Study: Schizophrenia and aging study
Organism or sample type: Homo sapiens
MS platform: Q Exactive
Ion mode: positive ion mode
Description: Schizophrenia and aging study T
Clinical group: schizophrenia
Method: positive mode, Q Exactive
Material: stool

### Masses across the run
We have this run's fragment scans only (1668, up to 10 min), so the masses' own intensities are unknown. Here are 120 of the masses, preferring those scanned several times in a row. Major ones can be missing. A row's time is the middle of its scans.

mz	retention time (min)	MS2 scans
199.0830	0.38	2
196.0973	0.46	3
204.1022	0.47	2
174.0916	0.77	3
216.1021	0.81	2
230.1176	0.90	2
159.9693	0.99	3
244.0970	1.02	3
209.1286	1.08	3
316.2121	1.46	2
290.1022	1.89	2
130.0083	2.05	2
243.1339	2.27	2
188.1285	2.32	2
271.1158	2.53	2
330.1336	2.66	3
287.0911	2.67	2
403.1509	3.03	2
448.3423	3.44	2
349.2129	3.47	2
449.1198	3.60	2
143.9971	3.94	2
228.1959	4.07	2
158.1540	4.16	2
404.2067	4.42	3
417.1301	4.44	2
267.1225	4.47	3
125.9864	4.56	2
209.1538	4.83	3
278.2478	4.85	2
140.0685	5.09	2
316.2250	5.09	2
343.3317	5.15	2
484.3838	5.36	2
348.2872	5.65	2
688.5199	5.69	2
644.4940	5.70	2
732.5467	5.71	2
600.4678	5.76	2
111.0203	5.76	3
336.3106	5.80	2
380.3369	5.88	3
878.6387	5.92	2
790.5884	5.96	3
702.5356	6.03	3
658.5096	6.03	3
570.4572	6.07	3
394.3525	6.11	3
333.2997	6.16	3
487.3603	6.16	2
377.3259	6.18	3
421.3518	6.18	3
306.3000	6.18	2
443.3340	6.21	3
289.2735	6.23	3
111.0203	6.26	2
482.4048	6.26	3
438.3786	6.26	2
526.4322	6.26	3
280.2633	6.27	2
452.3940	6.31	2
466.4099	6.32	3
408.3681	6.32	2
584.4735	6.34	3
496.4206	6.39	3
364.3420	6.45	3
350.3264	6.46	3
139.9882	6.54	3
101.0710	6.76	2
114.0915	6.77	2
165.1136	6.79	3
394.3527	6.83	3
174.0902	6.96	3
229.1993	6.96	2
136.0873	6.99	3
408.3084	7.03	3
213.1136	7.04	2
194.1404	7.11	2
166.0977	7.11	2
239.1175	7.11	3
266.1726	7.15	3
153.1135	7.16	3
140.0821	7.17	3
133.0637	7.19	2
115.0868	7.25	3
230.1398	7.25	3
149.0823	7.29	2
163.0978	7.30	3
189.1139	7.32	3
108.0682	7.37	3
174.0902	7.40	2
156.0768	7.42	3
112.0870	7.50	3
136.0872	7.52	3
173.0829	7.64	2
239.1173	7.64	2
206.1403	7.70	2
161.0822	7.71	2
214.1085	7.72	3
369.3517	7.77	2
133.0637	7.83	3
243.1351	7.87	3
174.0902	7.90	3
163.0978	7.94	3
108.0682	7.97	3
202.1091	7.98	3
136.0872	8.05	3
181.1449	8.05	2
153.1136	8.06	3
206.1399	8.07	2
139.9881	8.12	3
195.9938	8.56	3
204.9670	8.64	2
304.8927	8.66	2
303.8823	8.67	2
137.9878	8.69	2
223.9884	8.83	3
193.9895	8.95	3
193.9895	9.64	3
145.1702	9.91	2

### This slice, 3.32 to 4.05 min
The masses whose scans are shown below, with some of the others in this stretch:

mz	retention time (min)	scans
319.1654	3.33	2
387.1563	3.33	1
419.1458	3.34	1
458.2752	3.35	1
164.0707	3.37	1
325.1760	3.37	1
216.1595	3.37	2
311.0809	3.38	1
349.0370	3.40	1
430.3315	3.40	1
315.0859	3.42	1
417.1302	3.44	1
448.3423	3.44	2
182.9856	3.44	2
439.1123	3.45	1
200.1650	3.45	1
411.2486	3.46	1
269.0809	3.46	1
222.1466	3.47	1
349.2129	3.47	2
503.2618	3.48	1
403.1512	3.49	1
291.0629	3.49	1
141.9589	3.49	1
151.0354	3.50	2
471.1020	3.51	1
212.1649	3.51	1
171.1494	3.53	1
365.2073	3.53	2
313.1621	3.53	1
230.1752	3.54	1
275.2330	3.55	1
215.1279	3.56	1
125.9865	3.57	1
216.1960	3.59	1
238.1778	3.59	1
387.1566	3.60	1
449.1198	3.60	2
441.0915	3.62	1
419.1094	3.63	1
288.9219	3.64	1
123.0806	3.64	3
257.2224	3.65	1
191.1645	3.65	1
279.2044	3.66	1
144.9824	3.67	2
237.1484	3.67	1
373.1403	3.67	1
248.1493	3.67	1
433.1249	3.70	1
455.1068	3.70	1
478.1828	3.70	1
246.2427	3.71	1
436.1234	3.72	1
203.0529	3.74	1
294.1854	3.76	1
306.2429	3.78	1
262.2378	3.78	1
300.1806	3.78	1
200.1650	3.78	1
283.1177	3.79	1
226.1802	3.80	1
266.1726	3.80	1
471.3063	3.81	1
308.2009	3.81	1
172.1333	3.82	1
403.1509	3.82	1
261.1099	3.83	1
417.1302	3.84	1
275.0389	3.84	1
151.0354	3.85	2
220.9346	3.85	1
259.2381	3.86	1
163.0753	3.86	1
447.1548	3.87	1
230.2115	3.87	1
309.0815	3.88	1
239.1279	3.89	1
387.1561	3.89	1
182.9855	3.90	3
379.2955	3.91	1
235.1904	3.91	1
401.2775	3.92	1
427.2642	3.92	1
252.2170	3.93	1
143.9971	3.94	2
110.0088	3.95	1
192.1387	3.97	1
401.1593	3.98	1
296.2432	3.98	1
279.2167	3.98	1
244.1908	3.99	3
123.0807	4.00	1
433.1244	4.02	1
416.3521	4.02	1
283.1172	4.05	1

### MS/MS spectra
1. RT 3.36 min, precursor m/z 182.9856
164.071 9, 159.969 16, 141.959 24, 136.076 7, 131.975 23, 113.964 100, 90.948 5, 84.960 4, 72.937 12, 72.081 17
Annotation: Likely inorganic or metal-containing ion.

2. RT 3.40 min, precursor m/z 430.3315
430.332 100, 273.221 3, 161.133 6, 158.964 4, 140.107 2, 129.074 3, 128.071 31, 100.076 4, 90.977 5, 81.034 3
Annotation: Ion formula C27H44NO3+; adduct and structure open.
Fragment ions:
  81.034 C5H5O+
  100.076 C5H10NO+
  128.071 C6H10NO2+
  140.107 C8H14NO+
  161.133 C12H17+
  273.221 C19H29O+
  430.332 precursor

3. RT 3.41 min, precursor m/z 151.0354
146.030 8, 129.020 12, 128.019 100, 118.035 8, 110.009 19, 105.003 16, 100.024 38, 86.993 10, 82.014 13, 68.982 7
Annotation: Likely magnesium adduct ion: MgC5H7N2O2+.

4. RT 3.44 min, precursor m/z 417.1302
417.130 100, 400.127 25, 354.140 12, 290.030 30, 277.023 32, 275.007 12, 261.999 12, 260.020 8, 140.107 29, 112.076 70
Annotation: C21H25N2O3S2+; most likely C21H24N2O3S2 as [M+H]+. No structure assigned. Likely class: Benzothiazines.
Fragment ions:
  112.076 C6H10NO+
  140.107 C8H14NO+
  260.020 C13H10NOS2+
  261.999 C12H8NO2S2+
  275.007 C13H9NO2S2+•
  277.023 C13H11NO2S2+•
  290.030 C14H12NO2S2+
  354.140 C20H22N2O2S+•
  400.127 C21H24N2O2S2+•
  417.130 precursor

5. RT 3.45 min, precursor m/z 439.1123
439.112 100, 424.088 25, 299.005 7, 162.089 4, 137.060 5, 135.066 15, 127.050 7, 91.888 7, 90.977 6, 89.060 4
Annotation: Appears at about the same time as scan 4, and together they fit one molecule, C21H24N2O3S2, as [M+H]+ there and [M+Na]+ here. So this ion is probably C21H24N2NaO3S2+.
Fragment ions:
  127.050 C5H7N2O2+
  137.060 C8H9O2+
  162.089 C8H13NNaO+
  299.005 C13H10NNaO2S2+•
  424.088 C20H21N2NaO3S2+•
  439.112 precursor

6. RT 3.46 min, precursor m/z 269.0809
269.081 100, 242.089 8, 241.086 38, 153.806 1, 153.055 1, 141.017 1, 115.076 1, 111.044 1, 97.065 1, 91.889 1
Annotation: Ion formula C16H13O4+; adduct and structure open.
Fragment ions:
  241.086 C15H13O3+
  269.081 precursor
Ranked candidates for C16H12O4 [M+H]+:
  Cc1coc2c1C(=O)C(=O)c1c-2ccc2c1COCC2 0.04
  3,6-dihydroxy-1,7-dimethylphenanthrene-9,10-dione, Cc1cc2c(cc1O)-c1cc(O)cc(C)c1C(=O)C2=O 0.03
  COc1c2cccc(C)c2c(C=O)c2c(C=O)coc12 0.03
  other 0.90

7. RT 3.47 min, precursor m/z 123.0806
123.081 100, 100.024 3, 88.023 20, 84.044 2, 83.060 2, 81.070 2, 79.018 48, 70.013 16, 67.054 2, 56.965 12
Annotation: Ion formula C8H11O+; adduct and structure open. May be an in-source fragment.

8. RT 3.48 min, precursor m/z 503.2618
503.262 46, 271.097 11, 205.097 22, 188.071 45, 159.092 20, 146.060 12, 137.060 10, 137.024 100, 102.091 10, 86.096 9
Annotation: C26H40NaO8+; most likely C26H40O8 as [M+Na]+. No structure assigned. This ion alone may not settle the call.
Fragment ions:
  137.024 C7H5O3+
  137.060 C8H9O2+
  271.097 C16H15O4+
  503.262 precursor

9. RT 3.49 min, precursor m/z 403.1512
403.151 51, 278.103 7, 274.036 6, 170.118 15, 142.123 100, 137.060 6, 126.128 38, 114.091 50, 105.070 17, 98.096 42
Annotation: C21H27N2O2S2+; most likely C21H26N2O2S2 as [M+H]+. No structure assigned. Likely class: Benzothiazines.
Fragment ions:
  98.096 C6H12N+
  105.070 C8H9+
  114.091 C6H12NO+
  126.128 C8H16N+
  137.060 C8H9O2+
  142.123 C8H16NO+
  170.118 C9H16NO2+
  274.036 C14H12NOS2+
  278.103 C15H20NS2+
  403.151 precursor
Ranked candidates for C21H26N2O2S2 [M+H]+:
  CS(=O)c1ccc2c(c1)N(CCC1CCCC[N+]1(C)[O-])c1ccccc1S2 (in silico) 0.12
  other 0.88

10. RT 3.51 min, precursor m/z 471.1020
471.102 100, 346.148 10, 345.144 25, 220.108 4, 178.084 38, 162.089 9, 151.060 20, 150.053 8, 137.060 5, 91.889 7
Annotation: Tentative formulas, best first: C21H24N2NaO5S2+ 0.30. By mass alone: 151.060 C5H11O5+.

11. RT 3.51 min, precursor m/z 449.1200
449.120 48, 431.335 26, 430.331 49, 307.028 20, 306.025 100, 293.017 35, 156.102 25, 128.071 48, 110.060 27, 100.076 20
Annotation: Best ion formula, uncertain: C21H25N2O5S2+. This scan alone may not settle the call.
Fragment ions:
  100.076 C5H10NO+
  110.060 C6H8NO+
  128.071 C6H10NO2+
  156.102 C8H14NO2+
  293.017 C13H11NO3S2+•
  306.025 C14H12NO3S2+
  449.120 precursor
Ranked candidates for C21H24N2O5S2 [M+H]+:
  CN1C(=O)CCCC1CCN1c2ccccc2S(=O)(=O)c2ccc(S(C)(=O)=O)cc21 0.17
  other 0.83

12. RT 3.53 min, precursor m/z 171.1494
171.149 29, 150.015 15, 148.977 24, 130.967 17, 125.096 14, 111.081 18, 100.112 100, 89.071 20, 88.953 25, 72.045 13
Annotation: C9H19N2O+; most likely C9H18N2O as [M+H]+. No structure assigned.
Fragment ions:
  72.045 C3H6NO+
  89.071 C3H9N2O+
  100.112 C6H14N+
  111.081 C7H11O+
  125.096 C8H13O+
  171.149 precursor

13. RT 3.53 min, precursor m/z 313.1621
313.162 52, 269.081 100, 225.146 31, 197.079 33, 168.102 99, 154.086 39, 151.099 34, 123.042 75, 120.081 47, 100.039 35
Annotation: By mass alone: 154.086 C8H12NO2+, 120.081 C8H10N+, 100.039 C4H6NO2+. Often a marker: 120.081 (phenylalanine immonium); isomers are possible.

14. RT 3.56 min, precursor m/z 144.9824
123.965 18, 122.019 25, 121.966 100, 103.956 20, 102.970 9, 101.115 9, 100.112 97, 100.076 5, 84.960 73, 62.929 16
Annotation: Likely inorganic or metal-containing ion.

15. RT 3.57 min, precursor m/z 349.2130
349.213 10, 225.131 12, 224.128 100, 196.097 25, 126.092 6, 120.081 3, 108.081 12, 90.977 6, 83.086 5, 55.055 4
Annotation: Best ion formula, uncertain: C19H29N2O4+. This scan alone may not settle the call.
Fragment ions:
  83.086 C6H11+
  108.081 C7H10N+
  126.092 C7H12NO+
  196.097 C10H14NO3+
  224.128 C12H18NO3+
  349.213 precursor

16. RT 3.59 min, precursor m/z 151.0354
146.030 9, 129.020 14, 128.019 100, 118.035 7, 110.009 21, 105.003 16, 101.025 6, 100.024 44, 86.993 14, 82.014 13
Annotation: Likely magnesium adduct ion: MgC5H7N2O2+.

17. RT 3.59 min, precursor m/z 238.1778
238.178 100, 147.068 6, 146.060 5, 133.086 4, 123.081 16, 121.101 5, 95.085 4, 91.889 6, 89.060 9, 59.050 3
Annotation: Ion formula C12H25NNaO2+; adduct and structure open. This ion alone may not settle the call.
Fragment ions:
  59.050 C3H7O+
  95.085 C7H11+
  121.101 C9H13+
  123.081 C8H11O+
  238.178 precursor

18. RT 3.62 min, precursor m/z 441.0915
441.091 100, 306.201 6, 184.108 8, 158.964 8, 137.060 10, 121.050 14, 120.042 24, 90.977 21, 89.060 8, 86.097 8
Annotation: By mass alone: 137.060 C8H9O2+, 89.060 C4H9O2+, 86.097 C5H12N+. Often a marker: 89.060 (polyethylene glycol unit), 86.097 (leucine or isoleucine immonium); isomers are possible.

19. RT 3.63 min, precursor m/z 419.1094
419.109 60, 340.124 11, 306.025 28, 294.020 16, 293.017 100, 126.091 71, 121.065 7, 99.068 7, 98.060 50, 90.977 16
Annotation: Tentative formulas, best first: C20H23N2O4S2+ 0.50; C19H19N2O9+ 0.16. The first would be C20H22N2O4S2 as [M+H]+. If C20H23N2O4S2+: peaks explained: 306.025 C14H12NO3S2+, 126.091 C7H12NO+, 121.065 C8H9O+, 98.060 C5H8NO+.

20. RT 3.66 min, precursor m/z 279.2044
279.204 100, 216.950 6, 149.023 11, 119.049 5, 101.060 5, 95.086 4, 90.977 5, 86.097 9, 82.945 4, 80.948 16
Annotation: Ion formula C14H28N2NaO2+; adduct and structure open. This ion alone may not settle the call.

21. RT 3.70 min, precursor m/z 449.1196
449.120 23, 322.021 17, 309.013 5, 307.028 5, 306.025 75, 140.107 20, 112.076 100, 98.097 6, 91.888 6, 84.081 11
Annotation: Best ion formula, uncertain: C21H25N2O5S2+.
Fragment ions:
  84.081 C5H10N+
  98.097 C6H12N+
  112.076 C6H10NO+
  140.107 C8H14NO+
  306.025 C14H12NO3S2+
  322.021 C14H12NO4S2+
  449.120 precursor
Ranked candidates for C21H24N2O5S2 [M+H]+:
  CN1C(=O)CCCC1CCN1c2ccccc2S(=O)(=O)c2ccc(S(C)(=O)=O)cc21 0.26
  other 0.74

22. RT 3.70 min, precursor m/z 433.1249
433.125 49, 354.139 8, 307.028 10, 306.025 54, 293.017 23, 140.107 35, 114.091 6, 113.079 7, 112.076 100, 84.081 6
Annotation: Tentatively CN1C(=O)CCCC1CCN1c2ccccc2S(=O)c2ccc(S(C)(=O)=O)cc21 or a related isomer (C21H24N2O4S2, [M+H]+). Likely class: Benzothiazines.
Fragment ions:
  84.081 C5H10N+
  112.076 C6H10NO+
  114.091 C6H12NO+
  140.107 C8H14NO+
  293.017 C13H11NO3S2+•
  306.025 C14H12NO3S2+
  433.125 precursor
Ranked candidates for C21H24N2O4S2 [M+H]+:
  CN1C(=O)CCCC1CCN1c2ccccc2S(=O)c2ccc(S(C)(=O)=O)cc21 0.07
  CN1C(=O)CCCC1CCN1c2ccc(O)cc2Sc2ccc(S(C)(=O)=O)cc21 (in silico) 0.05
  other 0.88

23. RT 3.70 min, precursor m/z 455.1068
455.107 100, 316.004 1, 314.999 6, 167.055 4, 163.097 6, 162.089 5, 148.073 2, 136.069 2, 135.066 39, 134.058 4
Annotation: Comes out with scan 22, and the two masses fit one molecule, C21H24N2O4S2, as [M+H]+ there and [M+Na]+ here. So this ion is probably C21H24N2NaO4S2+.
Fragment ions:
  134.058 C6H9NNaO+
  135.066 C5H11O4+
  148.073 C7H11NNaO+
  162.089 C8H13NNaO+
  163.097 C7H15O4+
  314.999 C13H10NNaO3S2+•
  455.107 precursor

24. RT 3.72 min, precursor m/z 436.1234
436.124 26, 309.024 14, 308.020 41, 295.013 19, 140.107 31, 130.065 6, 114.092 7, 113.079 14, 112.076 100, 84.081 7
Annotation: By mass alone: 140.107 C8H14NO+, 130.065 C9H8N+, 114.092 C6H12NO+, 112.076 C6H10NO+, 84.081 C5H10N+.

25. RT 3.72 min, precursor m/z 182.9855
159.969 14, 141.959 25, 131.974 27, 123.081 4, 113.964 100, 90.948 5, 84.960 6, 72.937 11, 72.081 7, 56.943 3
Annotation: Likely inorganic or metal-containing ion.

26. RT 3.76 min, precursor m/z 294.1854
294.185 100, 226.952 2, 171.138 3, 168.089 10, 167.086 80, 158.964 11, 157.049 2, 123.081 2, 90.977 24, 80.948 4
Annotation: Ion formula C20H24NO+; adduct and structure open. This scan alone may not settle the call.
Fragment ions:
  167.086 C13H11+
  294.185 precursor

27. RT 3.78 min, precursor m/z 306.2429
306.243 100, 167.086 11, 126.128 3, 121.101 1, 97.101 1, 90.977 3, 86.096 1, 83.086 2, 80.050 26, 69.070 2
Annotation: Ion formula C19H32NO2+; adduct and structure open.
Fragment ions:
  69.070 C5H9+
  80.050 C5H6N+
  83.086 C6H11+
  86.096 C5H12N+
  97.101 C7H13+
  121.101 C9H13+
  126.128 C8H16N+
  167.086 C13H11+
  306.243 precursor

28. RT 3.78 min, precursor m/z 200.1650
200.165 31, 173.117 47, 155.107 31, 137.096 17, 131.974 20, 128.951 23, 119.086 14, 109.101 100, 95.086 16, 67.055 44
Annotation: Best ion formula, uncertain: C11H22NO2+. This spectrum alone may not be enough to confirm it.
Fragment ions:
  67.055 C5H7+
  95.086 C7H11+
  109.101 C8H13+
  119.086 C9H11+
  137.096 C9H13O+
  155.107 C9H15O2+
  200.165 precursor

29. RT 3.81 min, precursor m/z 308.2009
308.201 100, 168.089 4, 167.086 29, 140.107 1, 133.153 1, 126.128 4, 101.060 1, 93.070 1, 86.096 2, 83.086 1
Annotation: [M+H]+ of C21H25NO, probably benztropine, CN1C2CCC1CC(OC(c1ccccc1)c1ccccc1)C2. Likely class: Benzene and substituted derivatives.
Fragment ions:
  83.086 C6H11+
  86.096 C5H12N+
  93.070 C7H9+
  126.128 C8H16N+
  140.107 C8H14NO+
  167.086 C13H11+
  308.201 precursor
Ranked candidates for C21H25NO [M+H]+:
  benztropine, CN1C2CCC1CC(OC(c1ccccc1)c1ccccc1)C2 0.84
  other 0.16

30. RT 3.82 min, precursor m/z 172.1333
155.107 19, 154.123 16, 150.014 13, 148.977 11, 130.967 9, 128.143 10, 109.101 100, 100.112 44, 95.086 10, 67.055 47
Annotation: Ion formula C9H18NO2+; adduct and structure open.
Fragment ions:
  67.055 C5H7+
  95.086 C7H11+
  109.101 C8H13+
  154.123 C9H16NO+
  155.107 C9H15O2+

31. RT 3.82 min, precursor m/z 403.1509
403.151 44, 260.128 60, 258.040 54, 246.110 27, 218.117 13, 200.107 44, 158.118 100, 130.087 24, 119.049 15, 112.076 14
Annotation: Tentative formulas, best first: C20H23N2O7+ 0.16. By mass alone: 158.118 C8H16NO2+, 130.087 C6H12NO2+, 112.076 C6H10NO+.

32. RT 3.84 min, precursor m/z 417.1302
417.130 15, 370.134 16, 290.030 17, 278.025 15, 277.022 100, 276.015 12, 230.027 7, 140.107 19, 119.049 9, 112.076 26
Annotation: Tentative formulas, best first: C21H25N2O3S2+ 0.55. The first would be C21H24N2O3S2 as [M+H]+. If C21H25N2O3S2+: assigned ions: 290.030 C14H12NO2S2+, 276.015 C13H10NO2S2+, 230.027 C12H8NO2S+, 140.107 C8H14NO+, 119.049 C8H7O+, 112.076 C6H10NO+.

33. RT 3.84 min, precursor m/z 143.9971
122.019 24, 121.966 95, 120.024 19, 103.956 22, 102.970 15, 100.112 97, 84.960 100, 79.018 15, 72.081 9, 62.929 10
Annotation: By mass alone: 79.018 C5H3O+.

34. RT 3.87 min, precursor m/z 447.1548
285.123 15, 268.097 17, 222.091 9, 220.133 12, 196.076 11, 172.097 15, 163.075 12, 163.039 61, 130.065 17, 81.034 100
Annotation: C25H23N2O6+; most likely C25H22N2O6 as [M+H]+. No structure assigned. Likely class: Carboxylic acids and derivatives.
Fragment ions:
  81.034 C5H5O+
  130.065 C9H8N+
  163.039 C9H7O3+
  163.075 C10H11O2+
  172.097 C8H14NO3+
  196.076 C13H10NO+
  222.091 C15H12NO+
  268.097 C16H14NO3+
  285.123 C16H17N2O3+
Ranked candidates for C25H22N2O6 [M+H]+:
  O=C(O)C(Cc1c[nH]c2ccccc12)N(Cc1ccco1)C(=O)C=Cc1ccc(O)c(O)c1 (in silico) 0.22
  other 0.78

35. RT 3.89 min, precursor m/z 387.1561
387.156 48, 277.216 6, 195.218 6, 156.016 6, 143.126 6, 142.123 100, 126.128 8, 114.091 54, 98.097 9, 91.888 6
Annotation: C21H27N2OS2+; most likely C21H26N2OS2 as [M+H]+. No structure assigned. Likely class: Benzothiazines.
Fragment ions:
  98.097 C6H12N+
  114.091 C6H12NO+
  126.128 C8H16N+
  142.123 C8H16NO+
  387.156 precursor
Ranked candidates for C21H26N2OS2 [M+H]+:
  mesoridazine, CN1CCCCC1CCN1c2ccccc2Sc2ccc([S+](C)[O-])cc21 0.25
  CSc1ccc2c(c1)N(CCC1CCC(O)CN1C)c1ccccc1S2 (in silico) 0.14
  CSc1ccc2c(c1)N(CCC1CCCCN1C)c1ccccc1[S+]2[O-] 0.06
  CSc1ccc2c(c1)N(CCC1CCCC[N+]1(C)[O-])c1ccccc1S2 0.06
  other 0.49

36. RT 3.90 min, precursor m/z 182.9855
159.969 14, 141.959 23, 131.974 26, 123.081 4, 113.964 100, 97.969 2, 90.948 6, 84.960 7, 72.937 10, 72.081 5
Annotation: Likely inorganic or metal-containing ion.

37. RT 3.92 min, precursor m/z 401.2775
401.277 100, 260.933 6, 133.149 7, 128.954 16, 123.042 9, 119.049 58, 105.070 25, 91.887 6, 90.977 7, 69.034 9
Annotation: Ion formula C22H38N2NaO3+; adduct and structure open. This ion alone may not settle the call.
Fragment ions:
  69.034 C4H5O+
  105.070 C8H9+
  119.049 C8H7O+
  123.042 C5H8NaO2+
  401.277 precursor

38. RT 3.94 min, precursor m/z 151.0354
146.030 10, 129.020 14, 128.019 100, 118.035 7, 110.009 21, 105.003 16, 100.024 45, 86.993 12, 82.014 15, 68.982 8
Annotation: Likely magnesium adduct ion: MgC5H7N2O2+.

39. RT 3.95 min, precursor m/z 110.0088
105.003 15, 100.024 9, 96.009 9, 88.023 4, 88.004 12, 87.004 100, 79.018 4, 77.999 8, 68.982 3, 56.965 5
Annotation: Likely magnesium adduct ion: MgC3H4NO2+.

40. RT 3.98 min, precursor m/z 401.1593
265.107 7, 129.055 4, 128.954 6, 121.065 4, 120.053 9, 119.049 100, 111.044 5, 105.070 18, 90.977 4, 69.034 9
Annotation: C22H25O7+; most likely C22H24O7 as [M+H]+. No structure assigned. Likely class: Benzene and substituted derivatives.
Fragment ions:
  69.034 C4H5O+
  105.070 C8H9+
  111.044 C6H7O2+
  119.049 C8H7O+
  265.107 C14H17O5+

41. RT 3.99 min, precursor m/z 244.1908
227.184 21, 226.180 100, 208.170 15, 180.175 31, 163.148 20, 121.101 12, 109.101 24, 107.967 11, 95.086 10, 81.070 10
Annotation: C13H26NO3+; most likely C13H25NO3 as [M+H]+. No structure assigned.
Fragment ions:
  81.070 C6H9+
  95.086 C7H11+
  109.101 C8H13+
  121.101 C9H13+
  163.148 C12H19+
  180.175 C12H22N+
  208.170 C13H22NO+
  226.180 C13H24NO2+

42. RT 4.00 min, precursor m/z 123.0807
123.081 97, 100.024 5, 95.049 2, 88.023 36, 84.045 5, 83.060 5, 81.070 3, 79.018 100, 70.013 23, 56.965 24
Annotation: C8H11O+; most likely C8H10O as [M+H]+. No structure assigned.
Fragment ions:
  79.018 C5H3O+
  123.081 precursor

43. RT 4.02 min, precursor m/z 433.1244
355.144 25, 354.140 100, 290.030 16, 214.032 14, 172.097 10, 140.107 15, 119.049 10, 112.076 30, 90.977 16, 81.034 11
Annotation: Tentative formulas, best first: C21H25N2O4S2+ 0.29. By mass alone: 172.097 C8H14NO3+, 140.107 C8H14NO+, 112.076 C6H10NO+, 81.034 C5H5O+.

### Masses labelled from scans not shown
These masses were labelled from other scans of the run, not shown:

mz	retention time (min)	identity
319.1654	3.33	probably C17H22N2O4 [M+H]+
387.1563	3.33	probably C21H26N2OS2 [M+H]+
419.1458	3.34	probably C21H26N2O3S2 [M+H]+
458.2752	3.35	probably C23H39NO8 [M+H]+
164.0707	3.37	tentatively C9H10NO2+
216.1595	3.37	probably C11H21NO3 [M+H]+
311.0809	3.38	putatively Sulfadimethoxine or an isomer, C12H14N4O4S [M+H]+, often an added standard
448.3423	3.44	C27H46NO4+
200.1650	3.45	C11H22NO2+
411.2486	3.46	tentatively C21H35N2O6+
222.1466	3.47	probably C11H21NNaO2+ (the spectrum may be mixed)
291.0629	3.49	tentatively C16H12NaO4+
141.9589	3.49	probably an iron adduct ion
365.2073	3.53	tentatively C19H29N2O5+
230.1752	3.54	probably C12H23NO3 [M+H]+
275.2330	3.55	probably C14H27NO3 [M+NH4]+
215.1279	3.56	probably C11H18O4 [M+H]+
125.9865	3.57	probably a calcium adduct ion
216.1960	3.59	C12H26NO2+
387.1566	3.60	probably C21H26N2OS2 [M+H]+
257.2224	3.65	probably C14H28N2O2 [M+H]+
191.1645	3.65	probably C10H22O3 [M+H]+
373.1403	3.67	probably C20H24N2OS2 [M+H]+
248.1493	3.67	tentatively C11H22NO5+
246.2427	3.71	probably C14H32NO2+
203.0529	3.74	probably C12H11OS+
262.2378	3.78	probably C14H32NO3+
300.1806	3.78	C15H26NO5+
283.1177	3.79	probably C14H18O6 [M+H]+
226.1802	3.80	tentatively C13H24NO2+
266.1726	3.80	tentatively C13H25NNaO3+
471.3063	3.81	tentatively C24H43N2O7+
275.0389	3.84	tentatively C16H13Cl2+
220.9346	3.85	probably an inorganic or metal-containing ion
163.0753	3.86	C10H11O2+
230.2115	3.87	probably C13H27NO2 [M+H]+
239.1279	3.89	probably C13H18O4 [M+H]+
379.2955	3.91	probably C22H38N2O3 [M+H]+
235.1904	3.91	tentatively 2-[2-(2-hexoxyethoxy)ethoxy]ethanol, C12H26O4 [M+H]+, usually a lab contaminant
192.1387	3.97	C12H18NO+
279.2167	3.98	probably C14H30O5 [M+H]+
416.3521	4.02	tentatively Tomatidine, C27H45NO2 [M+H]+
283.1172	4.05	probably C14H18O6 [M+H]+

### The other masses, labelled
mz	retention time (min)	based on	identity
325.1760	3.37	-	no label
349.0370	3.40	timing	probably [M+K]+ of the molecule that gives 311.0809 (putatively Sulfadimethoxine or an isomer), often an added standard
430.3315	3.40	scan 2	C27H44NO3+
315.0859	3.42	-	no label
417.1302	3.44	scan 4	probably C21H24N2O3S2 [M+H]+
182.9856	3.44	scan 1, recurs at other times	probably an inorganic or metal-containing ion (perhaps background, or a peak's tail)
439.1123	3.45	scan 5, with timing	probably [M+Na]+ of the molecule that gives 417.1302 (C21H24N2O3S2)
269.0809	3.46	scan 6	C16H13O4+
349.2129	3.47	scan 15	tentatively C19H29N2O4+
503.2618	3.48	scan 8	probably C26H40O8 [M+Na]+
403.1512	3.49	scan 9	probably C21H26N2O2S2 [M+H]+
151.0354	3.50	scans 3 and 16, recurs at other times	probably a magnesium adduct ion (perhaps background, or a peak's tail)
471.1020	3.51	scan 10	no label
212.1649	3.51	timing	probably [M+H-H2O]+ of the molecule that gives 230.1752 (C12H23NO3)
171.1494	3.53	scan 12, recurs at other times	probably C9H18N2O [M+H]+ (perhaps background, or a peak's tail)
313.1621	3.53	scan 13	no label
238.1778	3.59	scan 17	probably C12H25NNaO2+
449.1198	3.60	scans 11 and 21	tentatively C21H25N2O5S2+
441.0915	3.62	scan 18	no label
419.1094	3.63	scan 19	no label
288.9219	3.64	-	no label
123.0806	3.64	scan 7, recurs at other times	probably C8H11O+ (perhaps background, or a peak's tail)
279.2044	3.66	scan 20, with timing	probably [M+Na]+ of the molecule that gives 257.2224 (C14H28N2O2)
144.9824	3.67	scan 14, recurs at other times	probably an inorganic or metal-containing ion (perhaps background, or a peak's tail)
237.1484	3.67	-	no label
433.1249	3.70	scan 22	tentatively CN1C(=O)CCCC1CCN1c2ccccc2S(=O)c2ccc(S(C)(=O)=O)cc21 or an isomer, C21H24N2O4S2 [M+H]+
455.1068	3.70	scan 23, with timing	probably [M+Na]+ of the molecule that gives 433.1249 (C21H24N2O4S2)
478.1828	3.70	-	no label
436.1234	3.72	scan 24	no label
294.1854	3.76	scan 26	probably C20H24NO+
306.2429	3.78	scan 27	C19H32NO2+
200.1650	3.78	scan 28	tentatively C11H22NO2+
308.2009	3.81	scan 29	likely benztropine, C21H25NO [M+H]+
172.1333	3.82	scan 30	C9H18NO2+
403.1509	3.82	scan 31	no label
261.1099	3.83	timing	probably [M+Na]+ of the molecule that gives 239.1279 (C13H18O4)
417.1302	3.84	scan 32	no label
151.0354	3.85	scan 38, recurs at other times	probably a magnesium adduct ion (perhaps background, or a peak's tail)
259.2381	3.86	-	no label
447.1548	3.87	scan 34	probably C25H22N2O6 [M+H]+
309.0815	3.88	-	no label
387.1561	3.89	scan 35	probably C21H26N2OS2 [M+H]+
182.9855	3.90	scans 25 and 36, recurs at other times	probably an inorganic or metal-containing ion (perhaps background, or a peak's tail)
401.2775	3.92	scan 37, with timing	probably [M+Na]+ of the molecule that gives 379.2955 (C22H38N2O3)
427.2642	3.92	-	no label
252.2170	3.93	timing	probably [M+NH4]+ of the molecule that gives 235.1904 (tentatively 2-[2-(2-hexoxyethoxy)ethoxy]ethanol), usually a lab contaminant
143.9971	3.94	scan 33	no label
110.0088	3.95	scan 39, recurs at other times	probably a magnesium adduct ion (perhaps background, or a peak's tail)
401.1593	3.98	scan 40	probably C22H24O7 [M+H]+
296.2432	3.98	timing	probably [M+NH4]+ of the molecule that gives 279.2167 (C14H30O5)
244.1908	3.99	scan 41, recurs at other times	probably C13H25NO3 [M+H]+ (perhaps background, or a peak's tail)
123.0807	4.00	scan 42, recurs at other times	probably C8H10O [M+H]+ (perhaps background, or a peak's tail)
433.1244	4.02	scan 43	no label

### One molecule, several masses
- At 3.38 min, 2 masses probably come from one molecule, putatively Sulfadimethoxine or an isomer (C12H14N4O4S), often an added standard: 311.0809 [M+H]+ and 349.0370 [M+K]+.
- At 3.44 min, 2 masses probably come from one molecule, C21H24N2O3S2: 417.1302 [M+H]+ and 439.1123 [M+Na]+.
- At 3.54 min, 2 masses probably come from one molecule, C12H23NO3: 230.1752 [M+H]+ and 212.1649 [M+H-H2O]+.
- At 3.65 min, 2 masses probably come from one molecule, C14H28N2O2: 257.2224 [M+H]+ and 279.2044 [M+Na]+.
- At 3.70 min, 2 masses probably come from one molecule, tentatively CN1C(=O)CCCC1CCN1c2ccccc2S(=O)c2ccc(S(C)(=O)=O)cc21 or an isomer (C21H24N2O4S2): 433.1249 [M+H]+ and 455.1068 [M+Na]+.
- At 3.89 min, 2 masses probably come from one molecule, C13H18O4: 239.1279 [M+H]+ and 261.1099 [M+Na]+.
- At 3.91 min, 2 masses probably come from one molecule, C22H38N2O3: 379.2955 [M+H]+ and 401.2775 [M+Na]+.
- At 3.91 min, 2 masses probably come from one molecule, tentatively 2-[2-(2-hexoxyethoxy)ethoxy]ethanol (C12H26O4), usually a lab contaminant: 235.1904 [M+H]+ and 252.2170 [M+NH4]+.
- At 3.98 min, 2 masses probably come from one molecule, C14H30O5: 279.2167 [M+H]+ and 296.2432 [M+NH4]+.